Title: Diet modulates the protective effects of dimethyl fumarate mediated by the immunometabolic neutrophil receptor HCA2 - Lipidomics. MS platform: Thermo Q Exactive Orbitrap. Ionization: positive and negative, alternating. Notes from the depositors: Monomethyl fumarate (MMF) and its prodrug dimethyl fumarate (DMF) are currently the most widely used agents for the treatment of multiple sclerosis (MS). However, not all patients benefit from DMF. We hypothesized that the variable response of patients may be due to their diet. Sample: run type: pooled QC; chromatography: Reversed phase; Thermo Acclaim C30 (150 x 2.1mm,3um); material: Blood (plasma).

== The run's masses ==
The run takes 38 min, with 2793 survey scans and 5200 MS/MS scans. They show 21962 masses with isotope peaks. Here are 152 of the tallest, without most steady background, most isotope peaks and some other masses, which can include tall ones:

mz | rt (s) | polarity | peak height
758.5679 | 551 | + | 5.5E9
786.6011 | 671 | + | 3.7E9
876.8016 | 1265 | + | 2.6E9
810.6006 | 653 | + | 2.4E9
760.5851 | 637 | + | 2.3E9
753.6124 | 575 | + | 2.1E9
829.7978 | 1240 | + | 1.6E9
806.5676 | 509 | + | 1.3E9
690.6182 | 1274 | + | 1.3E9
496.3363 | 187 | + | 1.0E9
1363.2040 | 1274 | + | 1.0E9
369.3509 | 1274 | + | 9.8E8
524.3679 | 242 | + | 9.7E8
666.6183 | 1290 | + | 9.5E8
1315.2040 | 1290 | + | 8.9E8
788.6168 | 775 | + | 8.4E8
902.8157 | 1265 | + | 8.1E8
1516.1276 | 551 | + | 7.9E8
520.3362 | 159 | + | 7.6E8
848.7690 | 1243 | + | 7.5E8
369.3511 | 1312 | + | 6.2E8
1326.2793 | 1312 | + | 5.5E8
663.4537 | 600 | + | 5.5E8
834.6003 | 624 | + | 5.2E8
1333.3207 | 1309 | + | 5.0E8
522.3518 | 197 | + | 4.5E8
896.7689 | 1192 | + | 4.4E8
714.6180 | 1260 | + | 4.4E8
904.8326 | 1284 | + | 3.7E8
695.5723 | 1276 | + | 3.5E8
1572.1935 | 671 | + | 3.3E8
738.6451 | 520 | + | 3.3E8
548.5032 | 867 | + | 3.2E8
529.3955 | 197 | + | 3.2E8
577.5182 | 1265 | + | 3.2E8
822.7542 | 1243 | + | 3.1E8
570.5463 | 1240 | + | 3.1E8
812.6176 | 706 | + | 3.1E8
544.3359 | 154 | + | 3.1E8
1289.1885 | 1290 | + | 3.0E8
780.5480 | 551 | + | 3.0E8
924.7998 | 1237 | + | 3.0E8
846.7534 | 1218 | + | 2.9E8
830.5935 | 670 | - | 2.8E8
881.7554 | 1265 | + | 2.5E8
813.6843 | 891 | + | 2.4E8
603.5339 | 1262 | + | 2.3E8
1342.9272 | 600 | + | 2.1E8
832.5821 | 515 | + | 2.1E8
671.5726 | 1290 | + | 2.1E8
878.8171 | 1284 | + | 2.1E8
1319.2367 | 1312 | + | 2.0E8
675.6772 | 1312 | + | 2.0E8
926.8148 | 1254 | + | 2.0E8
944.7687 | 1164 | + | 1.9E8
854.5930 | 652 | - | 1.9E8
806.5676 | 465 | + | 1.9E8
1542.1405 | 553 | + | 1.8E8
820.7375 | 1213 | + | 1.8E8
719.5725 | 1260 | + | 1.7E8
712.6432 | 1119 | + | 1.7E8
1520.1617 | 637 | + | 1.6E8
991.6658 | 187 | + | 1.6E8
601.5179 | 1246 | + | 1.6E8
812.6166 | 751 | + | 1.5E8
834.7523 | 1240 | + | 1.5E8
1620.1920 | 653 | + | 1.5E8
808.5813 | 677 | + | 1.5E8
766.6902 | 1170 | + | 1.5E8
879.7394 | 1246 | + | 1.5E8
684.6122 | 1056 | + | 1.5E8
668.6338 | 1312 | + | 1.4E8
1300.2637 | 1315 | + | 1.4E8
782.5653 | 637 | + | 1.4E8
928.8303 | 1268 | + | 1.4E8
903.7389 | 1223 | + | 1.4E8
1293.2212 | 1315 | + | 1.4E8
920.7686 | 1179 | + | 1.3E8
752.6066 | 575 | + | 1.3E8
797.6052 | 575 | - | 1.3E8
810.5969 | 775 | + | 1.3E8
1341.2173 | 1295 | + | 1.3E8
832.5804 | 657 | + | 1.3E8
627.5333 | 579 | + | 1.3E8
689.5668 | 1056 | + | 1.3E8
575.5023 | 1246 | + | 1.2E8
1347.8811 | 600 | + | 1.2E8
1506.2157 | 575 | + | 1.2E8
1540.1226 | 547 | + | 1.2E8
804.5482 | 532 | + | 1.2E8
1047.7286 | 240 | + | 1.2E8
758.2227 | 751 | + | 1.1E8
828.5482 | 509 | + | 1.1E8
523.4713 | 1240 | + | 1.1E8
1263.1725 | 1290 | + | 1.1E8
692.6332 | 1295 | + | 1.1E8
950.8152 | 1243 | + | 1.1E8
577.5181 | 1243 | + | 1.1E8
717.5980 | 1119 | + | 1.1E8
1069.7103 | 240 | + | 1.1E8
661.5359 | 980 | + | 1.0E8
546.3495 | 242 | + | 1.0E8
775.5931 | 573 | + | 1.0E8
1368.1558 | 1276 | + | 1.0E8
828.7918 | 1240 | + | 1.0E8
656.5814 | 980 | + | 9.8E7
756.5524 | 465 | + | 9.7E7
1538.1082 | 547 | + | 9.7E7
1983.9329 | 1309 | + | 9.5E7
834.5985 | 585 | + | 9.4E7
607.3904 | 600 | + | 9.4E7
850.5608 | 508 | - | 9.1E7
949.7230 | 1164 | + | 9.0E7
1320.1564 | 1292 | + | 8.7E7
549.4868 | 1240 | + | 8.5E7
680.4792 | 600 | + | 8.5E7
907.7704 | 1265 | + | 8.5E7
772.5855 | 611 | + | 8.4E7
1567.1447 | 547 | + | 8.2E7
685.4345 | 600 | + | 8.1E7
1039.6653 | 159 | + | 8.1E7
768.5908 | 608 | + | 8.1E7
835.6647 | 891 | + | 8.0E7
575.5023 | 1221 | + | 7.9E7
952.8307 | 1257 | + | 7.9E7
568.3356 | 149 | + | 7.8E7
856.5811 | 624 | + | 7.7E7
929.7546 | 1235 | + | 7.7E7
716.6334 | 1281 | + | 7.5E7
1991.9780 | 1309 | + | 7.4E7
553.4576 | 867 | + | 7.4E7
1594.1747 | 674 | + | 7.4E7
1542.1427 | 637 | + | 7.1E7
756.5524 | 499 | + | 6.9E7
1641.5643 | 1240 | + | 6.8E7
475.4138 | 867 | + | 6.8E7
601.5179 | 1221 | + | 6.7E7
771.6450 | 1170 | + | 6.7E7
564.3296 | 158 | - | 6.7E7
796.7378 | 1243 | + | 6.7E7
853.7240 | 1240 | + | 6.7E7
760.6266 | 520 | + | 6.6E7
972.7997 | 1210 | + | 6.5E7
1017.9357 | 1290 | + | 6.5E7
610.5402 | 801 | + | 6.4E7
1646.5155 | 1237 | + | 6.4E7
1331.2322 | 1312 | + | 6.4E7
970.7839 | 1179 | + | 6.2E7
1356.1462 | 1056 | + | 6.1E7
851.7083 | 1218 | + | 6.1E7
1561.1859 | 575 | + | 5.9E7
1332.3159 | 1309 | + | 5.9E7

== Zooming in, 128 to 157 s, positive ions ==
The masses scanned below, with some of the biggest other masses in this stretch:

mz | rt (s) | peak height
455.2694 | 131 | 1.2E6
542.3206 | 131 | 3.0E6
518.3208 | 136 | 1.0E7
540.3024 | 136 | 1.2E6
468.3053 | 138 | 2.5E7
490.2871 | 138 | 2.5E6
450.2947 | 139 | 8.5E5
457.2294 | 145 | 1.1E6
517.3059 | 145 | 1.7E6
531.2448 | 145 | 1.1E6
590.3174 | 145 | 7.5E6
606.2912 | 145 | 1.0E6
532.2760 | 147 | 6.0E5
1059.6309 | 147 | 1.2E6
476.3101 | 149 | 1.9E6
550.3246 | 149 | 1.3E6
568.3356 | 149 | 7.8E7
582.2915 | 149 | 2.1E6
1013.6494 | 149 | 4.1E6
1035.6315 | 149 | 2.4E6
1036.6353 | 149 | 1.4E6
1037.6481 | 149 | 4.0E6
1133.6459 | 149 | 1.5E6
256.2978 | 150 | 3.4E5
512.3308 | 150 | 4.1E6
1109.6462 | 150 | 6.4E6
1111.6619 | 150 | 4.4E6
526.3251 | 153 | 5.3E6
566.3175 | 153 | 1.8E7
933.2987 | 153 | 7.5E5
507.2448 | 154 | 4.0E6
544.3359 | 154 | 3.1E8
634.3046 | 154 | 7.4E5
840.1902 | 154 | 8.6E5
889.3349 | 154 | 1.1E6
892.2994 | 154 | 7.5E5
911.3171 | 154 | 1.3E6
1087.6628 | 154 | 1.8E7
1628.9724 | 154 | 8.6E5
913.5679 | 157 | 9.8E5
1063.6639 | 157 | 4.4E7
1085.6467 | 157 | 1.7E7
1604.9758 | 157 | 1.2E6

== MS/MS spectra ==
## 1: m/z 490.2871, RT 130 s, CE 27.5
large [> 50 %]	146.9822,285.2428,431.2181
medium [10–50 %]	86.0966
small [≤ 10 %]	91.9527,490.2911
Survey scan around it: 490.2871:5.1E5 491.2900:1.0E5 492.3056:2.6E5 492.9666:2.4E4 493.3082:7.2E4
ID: A weak lead: LPC 14:0, C22H46NO7P, [M+Na]+.
Assigned peaks:
86.0966 C5H12N+
146.9822 C2H5NaO4P+
285.2428 C17H33O3+
431.2181 C19H37NaO7P+ (loss of C3H9N)
490.2911 precursor

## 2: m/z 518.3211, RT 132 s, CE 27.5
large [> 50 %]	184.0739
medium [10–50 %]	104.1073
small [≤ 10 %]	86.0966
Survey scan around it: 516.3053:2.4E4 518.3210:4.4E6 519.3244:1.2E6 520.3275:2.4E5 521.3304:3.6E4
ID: Level 3: LPC 18:3 | C26H48NO7P | [M+H]+. The chain is known only by its carbons and double bonds.
Assigned peaks:
86.0966 C5H12N+
104.1073 C5H14NO+
184.0739 C5H15NO4P+

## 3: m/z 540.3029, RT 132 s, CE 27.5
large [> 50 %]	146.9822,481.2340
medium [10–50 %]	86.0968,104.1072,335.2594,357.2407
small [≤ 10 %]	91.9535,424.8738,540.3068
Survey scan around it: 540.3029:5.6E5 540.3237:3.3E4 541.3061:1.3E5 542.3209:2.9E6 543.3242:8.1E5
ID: Elutes with scan 2, and the two masses fit one molecule, C26H48NO7P, as [M+H]+ there and [M+Na]+ here. A weak lead: LPC 18:3, C26H48NO7P, [M+Na]+.
Assigned peaks:
86.0968 C5H12N+
104.1072 C5H14NO+
146.9822 C2H5NaO4P+
335.2594 C21H35O3+
481.2340 C23H39NaO7P+ (loss of C3H9N)
540.3068 precursor

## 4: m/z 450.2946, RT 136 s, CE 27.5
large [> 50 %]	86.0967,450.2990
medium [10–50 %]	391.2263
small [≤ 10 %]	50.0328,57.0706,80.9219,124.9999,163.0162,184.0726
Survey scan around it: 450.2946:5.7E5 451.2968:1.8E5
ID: The ion is C22H45NO6P+.
Assigned peaks:
57.0706 C4H9+
86.0967 C5H12N+
124.9999 C2H6O4P+
163.0162 C5H8O4P+
184.0726 C5H15NO4P+
391.2263 C19H36O6P+ (loss of C3H9N)
450.2990 precursor

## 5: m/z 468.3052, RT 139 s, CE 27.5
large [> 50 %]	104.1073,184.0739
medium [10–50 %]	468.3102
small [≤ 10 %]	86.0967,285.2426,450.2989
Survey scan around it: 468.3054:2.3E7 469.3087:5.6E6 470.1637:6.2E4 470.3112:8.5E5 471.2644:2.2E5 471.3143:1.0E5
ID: Comes out with scan 1, and the two masses fit one molecule, C22H46NO7P, as [M+Na]+ there and [M+H]+ here. Lipid: LPC 14:0 (C22H46NO7P, [M+H]+). The spectrum gives chain length, not branching or attachment site.
Assigned peaks:
86.0967 C5H12N+
104.1073 C5H14NO+
184.0739 C5H15NO4P+
285.2426 C17H33O3+ (loss of C5H14NO4P)
450.2989 C22H45NO6P+ (loss of H2O)
468.3102 precursor

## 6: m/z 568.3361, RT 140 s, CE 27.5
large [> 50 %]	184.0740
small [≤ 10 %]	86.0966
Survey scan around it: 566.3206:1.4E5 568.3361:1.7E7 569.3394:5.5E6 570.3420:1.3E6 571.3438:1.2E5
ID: Probably LPC 22:6, C30H50NO7P, as [M+H]+.
Assigned peaks:
86.0966 C5H12N+
184.0740 C5H15NO4P+

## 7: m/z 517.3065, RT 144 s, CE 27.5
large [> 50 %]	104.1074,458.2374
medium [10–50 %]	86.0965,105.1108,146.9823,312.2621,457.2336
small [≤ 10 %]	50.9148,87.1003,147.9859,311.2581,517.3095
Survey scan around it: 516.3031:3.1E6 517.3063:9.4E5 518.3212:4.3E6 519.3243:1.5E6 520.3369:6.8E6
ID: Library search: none. No confident formula. Precursor loses C3H9N to 458.2374.

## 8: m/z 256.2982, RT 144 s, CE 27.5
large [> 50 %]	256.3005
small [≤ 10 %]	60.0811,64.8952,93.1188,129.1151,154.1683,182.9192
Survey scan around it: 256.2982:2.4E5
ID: Tentative composition C17H38N+. This scan alone may not settle the call.

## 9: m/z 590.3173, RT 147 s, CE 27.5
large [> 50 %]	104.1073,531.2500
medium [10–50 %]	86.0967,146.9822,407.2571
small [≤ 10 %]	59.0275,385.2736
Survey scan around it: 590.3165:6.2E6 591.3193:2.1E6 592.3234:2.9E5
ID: A weak lead: LPC 22:6, C30H50NO7P, [M+Na]+.
Assigned peaks:
86.0967 C5H12N+
104.1073 C5H14NO+
146.9822 C2H5NaO4P+
531.2500 C27H41NaO7P+ (loss of C3H9N)

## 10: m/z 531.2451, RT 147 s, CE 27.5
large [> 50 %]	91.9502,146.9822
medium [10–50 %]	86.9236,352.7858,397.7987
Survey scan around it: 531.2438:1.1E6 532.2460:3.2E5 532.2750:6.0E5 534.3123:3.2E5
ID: Tentative composition C27H41NaO7P+. Another ion of the same compound would help confirm this.

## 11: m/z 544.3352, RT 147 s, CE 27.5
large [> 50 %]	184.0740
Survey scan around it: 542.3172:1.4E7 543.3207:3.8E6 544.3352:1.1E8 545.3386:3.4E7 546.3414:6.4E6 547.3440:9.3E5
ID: A weak lead: LPC 20:4, C28H50NO7P, [M+H]+.
Assigned peaks:
184.0740 C5H15NO4P+

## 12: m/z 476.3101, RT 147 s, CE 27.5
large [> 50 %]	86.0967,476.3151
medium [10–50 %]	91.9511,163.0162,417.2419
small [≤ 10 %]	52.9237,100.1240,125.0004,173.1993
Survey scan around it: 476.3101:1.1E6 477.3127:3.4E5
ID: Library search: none. Ranked ion formulas (unconfirmed): C22H48NNaO6P+, score 0.28.

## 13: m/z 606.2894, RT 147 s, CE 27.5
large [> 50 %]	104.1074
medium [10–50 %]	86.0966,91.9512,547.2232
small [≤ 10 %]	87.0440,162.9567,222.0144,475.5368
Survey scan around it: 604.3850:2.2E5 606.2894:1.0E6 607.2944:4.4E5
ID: Elutes with scan 9, and together they fit one molecule, C30H50NO7P, as [M+Na]+ there and [M+K]+ here. Without that clue: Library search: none. No confident formula.

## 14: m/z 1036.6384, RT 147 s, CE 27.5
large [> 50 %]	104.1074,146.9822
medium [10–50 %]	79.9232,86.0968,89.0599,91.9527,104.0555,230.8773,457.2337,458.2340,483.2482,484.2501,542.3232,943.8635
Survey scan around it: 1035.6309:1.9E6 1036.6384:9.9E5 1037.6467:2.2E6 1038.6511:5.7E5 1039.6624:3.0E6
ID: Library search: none. No confident formula.

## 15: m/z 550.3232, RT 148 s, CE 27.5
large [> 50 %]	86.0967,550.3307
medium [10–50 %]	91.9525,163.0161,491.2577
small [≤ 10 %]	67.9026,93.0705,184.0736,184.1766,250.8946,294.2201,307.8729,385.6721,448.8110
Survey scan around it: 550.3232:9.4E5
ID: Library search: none. Ranked ion formulas (unconfirmed): C25H54KNO7P+, score 0.12.

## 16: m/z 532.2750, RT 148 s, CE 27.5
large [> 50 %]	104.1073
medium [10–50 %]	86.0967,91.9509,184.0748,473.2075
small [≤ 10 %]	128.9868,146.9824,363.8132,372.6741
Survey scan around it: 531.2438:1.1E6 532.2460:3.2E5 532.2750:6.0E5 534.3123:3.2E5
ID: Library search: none. No confident formula.

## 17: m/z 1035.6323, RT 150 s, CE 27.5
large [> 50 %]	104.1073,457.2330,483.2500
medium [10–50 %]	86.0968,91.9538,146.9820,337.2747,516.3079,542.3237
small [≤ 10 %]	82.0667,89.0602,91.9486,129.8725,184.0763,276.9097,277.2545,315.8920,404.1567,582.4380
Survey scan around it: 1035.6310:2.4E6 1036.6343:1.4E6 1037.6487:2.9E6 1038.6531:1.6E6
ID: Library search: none. No confident formula.

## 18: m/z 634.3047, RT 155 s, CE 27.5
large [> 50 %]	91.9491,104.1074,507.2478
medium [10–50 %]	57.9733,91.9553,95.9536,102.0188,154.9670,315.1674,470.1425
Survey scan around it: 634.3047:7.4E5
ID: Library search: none. No confident formula.

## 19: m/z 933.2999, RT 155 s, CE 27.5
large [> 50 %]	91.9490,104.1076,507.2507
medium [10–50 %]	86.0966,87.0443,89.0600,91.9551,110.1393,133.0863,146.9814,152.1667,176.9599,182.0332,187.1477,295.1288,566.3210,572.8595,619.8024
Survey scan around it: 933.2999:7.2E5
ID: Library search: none. No confident formula.

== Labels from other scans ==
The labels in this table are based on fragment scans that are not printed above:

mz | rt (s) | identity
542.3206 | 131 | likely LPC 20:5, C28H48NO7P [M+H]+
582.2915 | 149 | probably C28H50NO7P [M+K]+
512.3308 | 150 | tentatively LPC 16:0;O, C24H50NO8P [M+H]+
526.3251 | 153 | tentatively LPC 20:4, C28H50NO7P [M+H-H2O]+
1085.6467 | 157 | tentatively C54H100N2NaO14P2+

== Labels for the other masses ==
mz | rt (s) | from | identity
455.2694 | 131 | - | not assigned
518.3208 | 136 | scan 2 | LPC 18:3, C26H48NO7P [M+H]+
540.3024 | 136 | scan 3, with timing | probably [M+Na]+ of the molecule that gives 518.3208 (LPC 18:3)
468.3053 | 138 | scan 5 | LPC 14:0, C22H46NO7P [M+H]+
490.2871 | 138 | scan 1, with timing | probably [M+Na]+ of the molecule that gives 468.3053 (LPC 14:0)
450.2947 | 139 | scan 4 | C22H45NO6P+
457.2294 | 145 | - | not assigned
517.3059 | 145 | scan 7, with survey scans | probably an isotope peak of 516.3025
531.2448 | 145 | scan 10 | tentatively C27H41NaO7P+
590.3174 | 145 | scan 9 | tentatively LPC 22:6, C30H50NO7P [M+Na]+
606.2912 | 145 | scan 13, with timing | probably [M+K]+ of the molecule that gives 590.3174 (tentatively LPC 22:6)
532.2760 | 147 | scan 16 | not assigned
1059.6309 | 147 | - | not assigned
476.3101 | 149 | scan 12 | not assigned
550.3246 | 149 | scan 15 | not assigned
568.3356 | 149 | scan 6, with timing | probably [M+H]+ of the molecule that gives 590.3174 (tentatively LPC 22:6)
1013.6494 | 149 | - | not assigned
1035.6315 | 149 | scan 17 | not assigned
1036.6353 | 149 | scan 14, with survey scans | probably an isotope peak of 1035.6315
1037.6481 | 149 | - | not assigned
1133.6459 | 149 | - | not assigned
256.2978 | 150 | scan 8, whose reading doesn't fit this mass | not assigned
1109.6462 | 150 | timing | probably [2M+Na]+ of the molecule that gives 544.3359 (tentatively LPC 20:4)
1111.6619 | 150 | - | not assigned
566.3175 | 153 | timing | probably [M+Na]+ of the molecule that gives 544.3359 (tentatively LPC 20:4)
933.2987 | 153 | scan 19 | not assigned
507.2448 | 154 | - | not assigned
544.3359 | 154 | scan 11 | tentatively LPC 20:4, C28H50NO7P [M+H]+
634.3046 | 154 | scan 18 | not assigned
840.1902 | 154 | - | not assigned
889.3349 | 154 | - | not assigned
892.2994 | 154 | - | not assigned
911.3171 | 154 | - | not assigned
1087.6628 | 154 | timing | probably [2M+H]+ of the molecule that gives 544.3359 (tentatively LPC 20:4)
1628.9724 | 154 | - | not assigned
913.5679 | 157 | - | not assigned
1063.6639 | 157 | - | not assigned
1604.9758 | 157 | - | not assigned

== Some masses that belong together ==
- At 136 s, 2 masses probably come from one molecule, LPC 18:3 (C26H48NO7P): 518.3208 [M+H]+ and 540.3024 [M+Na]+.
- At 138 s, 2 masses probably come from one molecule, LPC 14:0 (C22H46NO7P): 468.3053 [M+H]+ and 490.2871 [M+Na]+.
- At 145 s, 3 masses probably come from one molecule, tentatively LPC 22:6 (C30H50NO7P): 590.3174 [M+Na]+, 568.3356 [M+H]+ and 606.2912 [M+K]+.
- At 154 s, 4 masses probably come from one molecule, tentatively LPC 20:4 (C28H50NO7P): 544.3359 [M+H]+, 566.3175 [M+Na]+, 1087.6628 [2M+H]+ and 1109.6462 [2M+Na]+.